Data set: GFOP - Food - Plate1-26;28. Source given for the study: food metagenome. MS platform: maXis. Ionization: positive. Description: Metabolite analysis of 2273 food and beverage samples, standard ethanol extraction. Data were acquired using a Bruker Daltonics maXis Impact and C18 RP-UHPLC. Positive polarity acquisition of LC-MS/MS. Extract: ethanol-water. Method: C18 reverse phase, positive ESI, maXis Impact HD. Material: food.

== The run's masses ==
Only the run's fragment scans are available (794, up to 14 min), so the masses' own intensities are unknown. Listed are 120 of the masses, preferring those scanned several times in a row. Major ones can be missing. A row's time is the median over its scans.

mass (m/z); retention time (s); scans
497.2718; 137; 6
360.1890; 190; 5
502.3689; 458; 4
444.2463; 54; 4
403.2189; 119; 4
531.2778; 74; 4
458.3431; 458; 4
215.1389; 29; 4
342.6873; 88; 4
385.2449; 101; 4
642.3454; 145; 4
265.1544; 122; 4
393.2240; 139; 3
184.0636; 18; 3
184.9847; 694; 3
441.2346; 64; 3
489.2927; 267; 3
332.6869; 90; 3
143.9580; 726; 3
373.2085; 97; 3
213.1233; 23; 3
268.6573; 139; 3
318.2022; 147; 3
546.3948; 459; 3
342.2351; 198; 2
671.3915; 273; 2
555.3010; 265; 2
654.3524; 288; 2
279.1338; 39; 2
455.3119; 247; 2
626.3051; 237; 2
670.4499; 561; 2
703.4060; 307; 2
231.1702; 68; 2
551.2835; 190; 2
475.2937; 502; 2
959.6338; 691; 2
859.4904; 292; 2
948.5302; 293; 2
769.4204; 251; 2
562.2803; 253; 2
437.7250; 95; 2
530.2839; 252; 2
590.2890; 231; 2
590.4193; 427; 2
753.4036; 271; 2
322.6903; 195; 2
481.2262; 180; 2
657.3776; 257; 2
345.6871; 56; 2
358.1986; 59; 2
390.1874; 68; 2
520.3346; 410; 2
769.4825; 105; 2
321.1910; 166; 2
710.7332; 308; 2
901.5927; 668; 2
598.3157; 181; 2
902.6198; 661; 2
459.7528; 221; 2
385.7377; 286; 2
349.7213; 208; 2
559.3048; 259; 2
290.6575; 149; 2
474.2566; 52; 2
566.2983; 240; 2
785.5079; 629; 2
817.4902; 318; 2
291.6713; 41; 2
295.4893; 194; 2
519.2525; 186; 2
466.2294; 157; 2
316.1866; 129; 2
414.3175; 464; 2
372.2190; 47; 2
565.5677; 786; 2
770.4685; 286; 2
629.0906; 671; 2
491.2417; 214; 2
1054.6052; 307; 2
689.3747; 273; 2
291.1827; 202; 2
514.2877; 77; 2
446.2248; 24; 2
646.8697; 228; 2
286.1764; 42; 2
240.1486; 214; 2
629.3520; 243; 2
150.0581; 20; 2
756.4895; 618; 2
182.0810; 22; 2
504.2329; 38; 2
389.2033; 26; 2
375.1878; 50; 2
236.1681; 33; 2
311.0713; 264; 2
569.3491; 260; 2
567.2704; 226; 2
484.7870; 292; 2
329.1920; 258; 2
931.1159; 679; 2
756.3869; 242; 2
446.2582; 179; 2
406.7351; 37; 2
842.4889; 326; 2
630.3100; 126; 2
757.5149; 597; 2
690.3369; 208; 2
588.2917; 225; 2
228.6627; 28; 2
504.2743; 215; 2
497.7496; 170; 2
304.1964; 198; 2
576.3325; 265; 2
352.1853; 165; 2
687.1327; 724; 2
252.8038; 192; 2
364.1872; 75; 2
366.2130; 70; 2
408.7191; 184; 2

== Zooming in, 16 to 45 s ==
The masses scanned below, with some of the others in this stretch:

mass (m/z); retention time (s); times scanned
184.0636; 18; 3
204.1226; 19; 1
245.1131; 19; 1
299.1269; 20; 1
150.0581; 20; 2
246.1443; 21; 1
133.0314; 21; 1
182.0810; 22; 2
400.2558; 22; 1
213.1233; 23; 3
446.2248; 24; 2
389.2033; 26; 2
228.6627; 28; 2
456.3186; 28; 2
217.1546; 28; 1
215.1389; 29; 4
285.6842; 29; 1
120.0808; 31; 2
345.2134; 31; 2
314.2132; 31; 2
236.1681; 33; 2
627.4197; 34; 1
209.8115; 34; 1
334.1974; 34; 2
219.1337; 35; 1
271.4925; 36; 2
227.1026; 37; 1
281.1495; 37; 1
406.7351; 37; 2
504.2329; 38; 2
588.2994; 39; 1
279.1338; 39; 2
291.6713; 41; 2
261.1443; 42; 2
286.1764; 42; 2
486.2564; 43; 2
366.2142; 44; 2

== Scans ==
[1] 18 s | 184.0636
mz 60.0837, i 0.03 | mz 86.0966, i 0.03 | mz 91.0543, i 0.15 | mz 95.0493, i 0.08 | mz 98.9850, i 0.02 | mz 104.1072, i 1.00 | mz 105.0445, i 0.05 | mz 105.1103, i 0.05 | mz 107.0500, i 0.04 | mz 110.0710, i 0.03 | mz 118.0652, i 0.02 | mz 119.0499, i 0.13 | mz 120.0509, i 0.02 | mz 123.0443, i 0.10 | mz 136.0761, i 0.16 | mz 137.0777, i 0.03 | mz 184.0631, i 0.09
Ion C5H14NO4S+, likely [M+H]+ of C5H13NO4S; structure open. Estimated probability 0.79. Class: Organic sulfuric acids and derivatives.
Chance of each structure for C5H13NO4S [M+H]+:
0.43 choline sulfate, C[N+](C)(C)CCOS(=O)(=O)[O-]
0.57 something else
Assigned peaks:
184.0631: precursor
104.1072: C5H14NO+ (SO3 lost)

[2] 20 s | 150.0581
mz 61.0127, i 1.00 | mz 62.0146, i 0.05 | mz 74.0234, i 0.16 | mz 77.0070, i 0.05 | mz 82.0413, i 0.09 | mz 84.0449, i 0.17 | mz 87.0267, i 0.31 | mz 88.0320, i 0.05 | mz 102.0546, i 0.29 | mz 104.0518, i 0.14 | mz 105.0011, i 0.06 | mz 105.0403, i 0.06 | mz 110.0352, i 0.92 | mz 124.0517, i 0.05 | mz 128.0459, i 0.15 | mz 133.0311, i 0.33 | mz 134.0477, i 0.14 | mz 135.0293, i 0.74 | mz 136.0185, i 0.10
The ion is C5H12NO2S+. Much of the strong signal is not assigned to this ion.

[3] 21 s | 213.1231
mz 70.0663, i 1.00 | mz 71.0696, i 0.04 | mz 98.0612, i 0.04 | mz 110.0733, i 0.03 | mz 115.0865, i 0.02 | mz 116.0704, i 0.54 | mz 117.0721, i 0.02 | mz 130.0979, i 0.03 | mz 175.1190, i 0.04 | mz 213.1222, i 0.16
The ion is C10H17N2O3+. This scan alone may not settle the call.

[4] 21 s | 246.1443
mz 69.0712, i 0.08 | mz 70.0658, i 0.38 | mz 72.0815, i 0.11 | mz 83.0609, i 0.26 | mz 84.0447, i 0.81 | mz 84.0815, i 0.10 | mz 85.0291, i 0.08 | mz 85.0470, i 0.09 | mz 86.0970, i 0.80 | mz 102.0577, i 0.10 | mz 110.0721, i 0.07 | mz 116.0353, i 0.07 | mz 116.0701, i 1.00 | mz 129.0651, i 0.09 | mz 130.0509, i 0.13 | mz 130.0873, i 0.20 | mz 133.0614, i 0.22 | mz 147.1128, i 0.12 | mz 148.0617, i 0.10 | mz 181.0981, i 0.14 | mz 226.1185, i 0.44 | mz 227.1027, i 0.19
Ion C10H20N3O4+, likely [M+H]+ of C10H19N3O4; structure open. Estimated probability 0.88. Class: Carboxylic acids and derivatives.
Assigned peaks:
147.1128: C6H15N2O2+ (C4H5NO2 lost)
133.0614: C4H9N2O3+
129.0651: C5H9N2O2+
116.0701: C5H10NO2+
86.0970: C5H12N+
85.0291: C4H5O2+
84.0815: C5H10N+
84.0447: C4H6NO+
83.0609: C4H7N2+
72.0815: C4H10N+
70.0658: C4H8N+

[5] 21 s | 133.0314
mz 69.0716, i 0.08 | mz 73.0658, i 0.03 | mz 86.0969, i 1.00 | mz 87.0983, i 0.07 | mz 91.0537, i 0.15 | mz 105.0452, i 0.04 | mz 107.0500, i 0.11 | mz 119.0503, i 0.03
No annotation.

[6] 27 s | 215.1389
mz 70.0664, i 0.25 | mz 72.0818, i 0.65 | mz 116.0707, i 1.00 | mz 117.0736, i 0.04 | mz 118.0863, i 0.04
The ion is C10H19N2O3+. Estimated probability 0.98. Class: Carboxylic acids and derivatives. This scan alone may not settle the call.
Assigned peaks:
116.0707: C5H10NO2+ (C5H9NO lost)

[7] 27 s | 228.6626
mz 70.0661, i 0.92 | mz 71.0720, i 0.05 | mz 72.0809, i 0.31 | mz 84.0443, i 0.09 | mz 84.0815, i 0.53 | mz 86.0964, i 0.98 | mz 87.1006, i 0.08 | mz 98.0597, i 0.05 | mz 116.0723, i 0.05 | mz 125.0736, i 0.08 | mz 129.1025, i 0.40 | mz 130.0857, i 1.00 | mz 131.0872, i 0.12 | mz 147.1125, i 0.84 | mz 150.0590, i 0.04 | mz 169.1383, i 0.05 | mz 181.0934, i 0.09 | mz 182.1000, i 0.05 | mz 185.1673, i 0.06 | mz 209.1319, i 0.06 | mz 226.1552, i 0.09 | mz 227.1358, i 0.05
Unassigned.

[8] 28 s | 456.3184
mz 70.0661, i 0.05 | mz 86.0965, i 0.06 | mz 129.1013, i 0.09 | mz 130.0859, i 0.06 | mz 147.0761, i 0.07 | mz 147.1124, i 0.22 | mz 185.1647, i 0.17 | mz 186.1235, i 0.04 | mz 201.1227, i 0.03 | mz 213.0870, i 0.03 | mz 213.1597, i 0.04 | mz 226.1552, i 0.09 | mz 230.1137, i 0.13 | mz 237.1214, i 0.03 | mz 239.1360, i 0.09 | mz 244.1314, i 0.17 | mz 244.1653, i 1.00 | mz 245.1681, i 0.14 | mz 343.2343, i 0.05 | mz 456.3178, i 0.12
Formula candidates: C22H42N5O5+, score 0.09. Low-mass fragments fit 147.1124 C6H15N2O2+, 147.0761 C5H11N2O3+, 130.0859 C6H12NO2+, 86.0965 C5H12N+.

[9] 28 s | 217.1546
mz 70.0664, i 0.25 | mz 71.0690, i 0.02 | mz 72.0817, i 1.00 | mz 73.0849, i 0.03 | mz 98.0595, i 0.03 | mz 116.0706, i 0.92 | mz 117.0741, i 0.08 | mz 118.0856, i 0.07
The ion is C10H21N2O3+. This scan alone may not settle the call.

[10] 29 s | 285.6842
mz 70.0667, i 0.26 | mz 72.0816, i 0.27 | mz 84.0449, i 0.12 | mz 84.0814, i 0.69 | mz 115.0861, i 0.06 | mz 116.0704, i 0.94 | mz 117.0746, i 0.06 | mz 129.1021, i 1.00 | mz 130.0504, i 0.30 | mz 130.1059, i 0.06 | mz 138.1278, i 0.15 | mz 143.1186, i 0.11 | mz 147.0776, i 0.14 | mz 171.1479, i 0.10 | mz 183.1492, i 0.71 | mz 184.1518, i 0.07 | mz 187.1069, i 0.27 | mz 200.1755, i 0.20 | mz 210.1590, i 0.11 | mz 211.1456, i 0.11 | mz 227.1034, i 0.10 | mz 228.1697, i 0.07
No confident match or formula.

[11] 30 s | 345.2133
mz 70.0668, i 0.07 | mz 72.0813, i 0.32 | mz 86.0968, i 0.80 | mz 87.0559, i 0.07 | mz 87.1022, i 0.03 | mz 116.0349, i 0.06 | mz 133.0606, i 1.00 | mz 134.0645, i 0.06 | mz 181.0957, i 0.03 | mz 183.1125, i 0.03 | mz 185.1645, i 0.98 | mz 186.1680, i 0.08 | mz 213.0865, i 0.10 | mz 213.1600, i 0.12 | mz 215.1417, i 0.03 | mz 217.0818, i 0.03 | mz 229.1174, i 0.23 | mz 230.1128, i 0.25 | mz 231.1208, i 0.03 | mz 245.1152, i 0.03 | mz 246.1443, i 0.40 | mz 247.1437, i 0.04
Ion C15H29N4O5+, likely [M+H]+ of C15H28N4O5; structure open. Estimated probability 0.98. Class: Polypeptides.
Chance of each structure for C15H28N4O5 [M+H]+:
0.21 Val-Leu-Asn, CC(C)CC(NC(=O)C(N)C(C)C)C(=O)NC(CC(N)=O)C(=O)O
0.08 Val-Ile-Asn, CCC(C)C(NC(=O)C(N)C(C)C)C(=O)NC(CC(N)=O)C(=O)O
0.71 something else
Assigned peaks:
247.1437: C14H19N2O2+
246.1443: C10H20N3O4+ (C5H9NO lost)
230.1128: C9H16N3O4+
229.1174: C10H17N2O4+
213.1600: C11H21N2O2+
213.0865: C9H13N2O4+
185.1645: C10H21N2O+
133.0606: C4H9N2O3+
116.0349: C4H6NO3+
87.0559: C3H7N2O+
86.0968: C5H12N+
72.0813: C4H10N+

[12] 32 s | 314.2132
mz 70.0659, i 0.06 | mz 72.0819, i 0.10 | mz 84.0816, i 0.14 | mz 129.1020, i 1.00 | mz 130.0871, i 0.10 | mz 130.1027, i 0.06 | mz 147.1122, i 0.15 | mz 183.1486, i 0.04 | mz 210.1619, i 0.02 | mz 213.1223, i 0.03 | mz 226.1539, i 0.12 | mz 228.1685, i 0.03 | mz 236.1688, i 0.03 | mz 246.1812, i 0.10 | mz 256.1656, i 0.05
Unknown.

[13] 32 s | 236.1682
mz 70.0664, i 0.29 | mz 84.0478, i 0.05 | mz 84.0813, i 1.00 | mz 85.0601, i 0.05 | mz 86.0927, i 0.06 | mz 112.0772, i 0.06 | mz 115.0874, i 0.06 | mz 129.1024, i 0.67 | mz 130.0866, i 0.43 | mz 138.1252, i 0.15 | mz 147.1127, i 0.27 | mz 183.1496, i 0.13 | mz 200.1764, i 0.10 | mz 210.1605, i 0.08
No confident match or formula.

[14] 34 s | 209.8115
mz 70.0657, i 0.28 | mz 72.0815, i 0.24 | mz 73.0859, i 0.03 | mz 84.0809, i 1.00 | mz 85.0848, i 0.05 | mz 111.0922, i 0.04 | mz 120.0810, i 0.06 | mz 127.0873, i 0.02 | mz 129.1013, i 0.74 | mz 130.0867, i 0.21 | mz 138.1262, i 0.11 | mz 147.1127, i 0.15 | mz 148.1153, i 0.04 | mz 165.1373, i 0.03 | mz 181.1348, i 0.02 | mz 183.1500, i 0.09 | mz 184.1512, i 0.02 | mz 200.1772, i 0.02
No annotation.

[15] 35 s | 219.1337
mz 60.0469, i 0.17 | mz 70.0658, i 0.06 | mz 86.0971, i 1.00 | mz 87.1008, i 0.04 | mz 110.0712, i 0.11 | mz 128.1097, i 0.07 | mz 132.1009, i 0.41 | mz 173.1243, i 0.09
Ion C9H19N2O4+, likely [M+H]+ of C9H18N2O4; structure open. Estimated probability 0.93. Class: Carboxylic acids and derivatives. This scan alone may not settle the call.
Chance of each structure for C9H18N2O4 [M+H]+:
0.17 Serylleucine, CC(C)CC(NC(=O)C(N)CO)C(=O)O
0.05 Ser-Ile, CCC(C)C(NC(=O)C(N)CO)C(=O)O
0.03 Leu-Ser, CC(C)CC(N)C(=O)NC(CO)C(=O)O
0.75 something else
Assigned peaks:
132.1009: C6H14NO2+ (C3H5NO2 lost)
86.0971: C5H12N+
70.0658: C4H8N+

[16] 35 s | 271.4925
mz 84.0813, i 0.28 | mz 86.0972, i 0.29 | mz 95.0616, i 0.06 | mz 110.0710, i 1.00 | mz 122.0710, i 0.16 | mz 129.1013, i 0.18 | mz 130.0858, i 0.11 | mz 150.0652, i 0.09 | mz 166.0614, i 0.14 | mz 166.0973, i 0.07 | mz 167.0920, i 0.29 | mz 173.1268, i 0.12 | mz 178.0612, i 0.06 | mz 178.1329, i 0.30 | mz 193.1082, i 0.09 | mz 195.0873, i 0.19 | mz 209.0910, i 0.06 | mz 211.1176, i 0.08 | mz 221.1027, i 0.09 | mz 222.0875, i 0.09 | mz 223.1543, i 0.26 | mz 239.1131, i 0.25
Unknown.

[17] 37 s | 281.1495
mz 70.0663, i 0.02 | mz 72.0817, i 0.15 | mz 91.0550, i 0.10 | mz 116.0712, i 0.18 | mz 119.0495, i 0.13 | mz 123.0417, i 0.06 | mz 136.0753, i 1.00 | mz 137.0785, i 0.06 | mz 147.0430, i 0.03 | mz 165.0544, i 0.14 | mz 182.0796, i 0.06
Ion C14H21N2O4+, likely [M+H]+ of C14H20N2O4; structure open. Estimated probability 0.92. Class: Carboxylic acids and derivatives. This scan alone may not settle the call.
Assigned peaks:
165.0544: C9H9O3+
136.0753: C8H10NO+
119.0495: C8H7O+
116.0712: C5H10NO2+
91.0550: C7H7+

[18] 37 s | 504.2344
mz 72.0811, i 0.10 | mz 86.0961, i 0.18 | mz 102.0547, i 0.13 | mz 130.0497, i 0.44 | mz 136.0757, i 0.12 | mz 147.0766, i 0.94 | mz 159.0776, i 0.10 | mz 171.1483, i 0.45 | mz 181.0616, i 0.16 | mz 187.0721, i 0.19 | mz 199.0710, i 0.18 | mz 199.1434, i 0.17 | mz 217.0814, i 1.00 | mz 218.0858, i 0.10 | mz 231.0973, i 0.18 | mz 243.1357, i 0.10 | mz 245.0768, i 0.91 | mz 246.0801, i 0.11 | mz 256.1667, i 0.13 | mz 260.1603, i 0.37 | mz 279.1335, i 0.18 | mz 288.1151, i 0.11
Low-mass fragments fit 147.0766 C5H11N2O3+, 136.0757 C8H10NO+, 130.0497 C5H8NO3+, 102.0547 C4H8NO2+, 86.0961 C5H12N+, 72.0811 C4H10N+.

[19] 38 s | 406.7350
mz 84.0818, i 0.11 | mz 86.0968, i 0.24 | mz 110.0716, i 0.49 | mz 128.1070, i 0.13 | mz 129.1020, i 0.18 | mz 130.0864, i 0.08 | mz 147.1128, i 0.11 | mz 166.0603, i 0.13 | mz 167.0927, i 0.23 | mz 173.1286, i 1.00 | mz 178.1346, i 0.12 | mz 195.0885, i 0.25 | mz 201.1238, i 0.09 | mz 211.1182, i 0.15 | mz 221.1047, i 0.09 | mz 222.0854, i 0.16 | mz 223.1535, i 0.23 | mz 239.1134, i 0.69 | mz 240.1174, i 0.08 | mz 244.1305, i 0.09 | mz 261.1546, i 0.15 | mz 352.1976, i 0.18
Low-mass fragments fit 173.1286 C8H17N2O2+, 167.0927 C7H11N4O+, 166.0603 C7H8N3O2+, 147.1128 C6H15N2O2+, 130.0864 C6H12NO2+, 129.1020 C6H13N2O+, 128.1070 C7H14NO+, 86.0968 C5H12N+.

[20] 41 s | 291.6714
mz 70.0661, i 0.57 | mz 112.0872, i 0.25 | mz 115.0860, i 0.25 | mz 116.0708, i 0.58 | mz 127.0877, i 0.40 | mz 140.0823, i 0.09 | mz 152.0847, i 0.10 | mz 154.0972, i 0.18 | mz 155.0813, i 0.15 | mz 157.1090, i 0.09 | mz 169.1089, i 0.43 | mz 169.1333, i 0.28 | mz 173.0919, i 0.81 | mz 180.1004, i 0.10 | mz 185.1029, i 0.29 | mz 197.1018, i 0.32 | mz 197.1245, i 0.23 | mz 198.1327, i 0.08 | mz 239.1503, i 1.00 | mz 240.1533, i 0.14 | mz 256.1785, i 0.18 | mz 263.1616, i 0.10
Unassigned.

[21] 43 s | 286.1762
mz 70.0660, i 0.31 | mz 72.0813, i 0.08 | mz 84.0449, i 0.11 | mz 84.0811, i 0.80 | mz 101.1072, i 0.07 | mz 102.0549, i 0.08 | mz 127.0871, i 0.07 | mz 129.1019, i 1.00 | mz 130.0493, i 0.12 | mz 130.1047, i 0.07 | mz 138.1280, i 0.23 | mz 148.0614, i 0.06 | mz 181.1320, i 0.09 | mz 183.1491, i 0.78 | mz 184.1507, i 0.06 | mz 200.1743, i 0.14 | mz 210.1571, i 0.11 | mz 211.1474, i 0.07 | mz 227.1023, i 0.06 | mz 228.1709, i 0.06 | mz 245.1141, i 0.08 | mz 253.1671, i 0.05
Ion C13H24N3O4+, likely [M+H]+ of C13H23N3O4; structure open. This scan alone may not settle the call. Estimated probability 0.85.
Assigned peaks:
228.1709: C11H22N3O2+ (C2H2O2 lost)
227.1023: C10H15N2O4+ (C3H9N lost)
183.1491: C10H19N2O+
138.1280: C9H16N+
130.0493: C5H8NO3+
129.1019: C6H13N2O+
127.0871: C6H11N2O+
102.0549: C4H8NO2+
101.1072: C5H13N2+
84.0811: C5H10N+
84.0449: C4H6NO+
72.0813: C4H10N+
70.0660: C4H8N+

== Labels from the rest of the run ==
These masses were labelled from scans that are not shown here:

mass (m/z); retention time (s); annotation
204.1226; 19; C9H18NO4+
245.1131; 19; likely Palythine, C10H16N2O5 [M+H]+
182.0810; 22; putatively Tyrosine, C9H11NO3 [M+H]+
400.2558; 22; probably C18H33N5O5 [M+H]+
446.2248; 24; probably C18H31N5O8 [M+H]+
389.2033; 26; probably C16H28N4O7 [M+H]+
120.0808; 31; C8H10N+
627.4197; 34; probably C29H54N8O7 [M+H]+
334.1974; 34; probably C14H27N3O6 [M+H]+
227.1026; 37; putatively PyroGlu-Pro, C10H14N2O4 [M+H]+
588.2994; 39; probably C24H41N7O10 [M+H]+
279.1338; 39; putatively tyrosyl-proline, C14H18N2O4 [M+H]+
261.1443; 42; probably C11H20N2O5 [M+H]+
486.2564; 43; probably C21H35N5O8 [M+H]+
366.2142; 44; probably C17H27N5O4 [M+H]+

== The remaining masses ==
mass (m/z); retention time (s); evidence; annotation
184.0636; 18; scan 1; probably C5H13NO4S [M+H]+
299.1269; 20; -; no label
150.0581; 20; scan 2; probably C5H12NO2S+ (the spectrum may be mixed)
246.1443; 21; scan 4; probably C10H19N3O4 [M+H]+
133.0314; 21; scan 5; no label
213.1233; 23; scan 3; probably C10H17N2O3+
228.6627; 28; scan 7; no label
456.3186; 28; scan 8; no label
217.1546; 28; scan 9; probably C10H21N2O3+
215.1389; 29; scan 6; probably C10H19N2O3+
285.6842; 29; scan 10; no label
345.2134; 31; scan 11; probably C15H28N4O5 [M+H]+
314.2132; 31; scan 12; no label
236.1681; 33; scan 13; no label
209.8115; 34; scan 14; no label
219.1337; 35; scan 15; probably C9H18N2O4 [M+H]+
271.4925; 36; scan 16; no label
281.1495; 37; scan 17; probably C14H20N2O4 [M+H]+
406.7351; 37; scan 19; no label
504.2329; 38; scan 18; no label
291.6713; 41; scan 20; no label
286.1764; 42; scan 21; probably C13H23N3O4 [M+H]+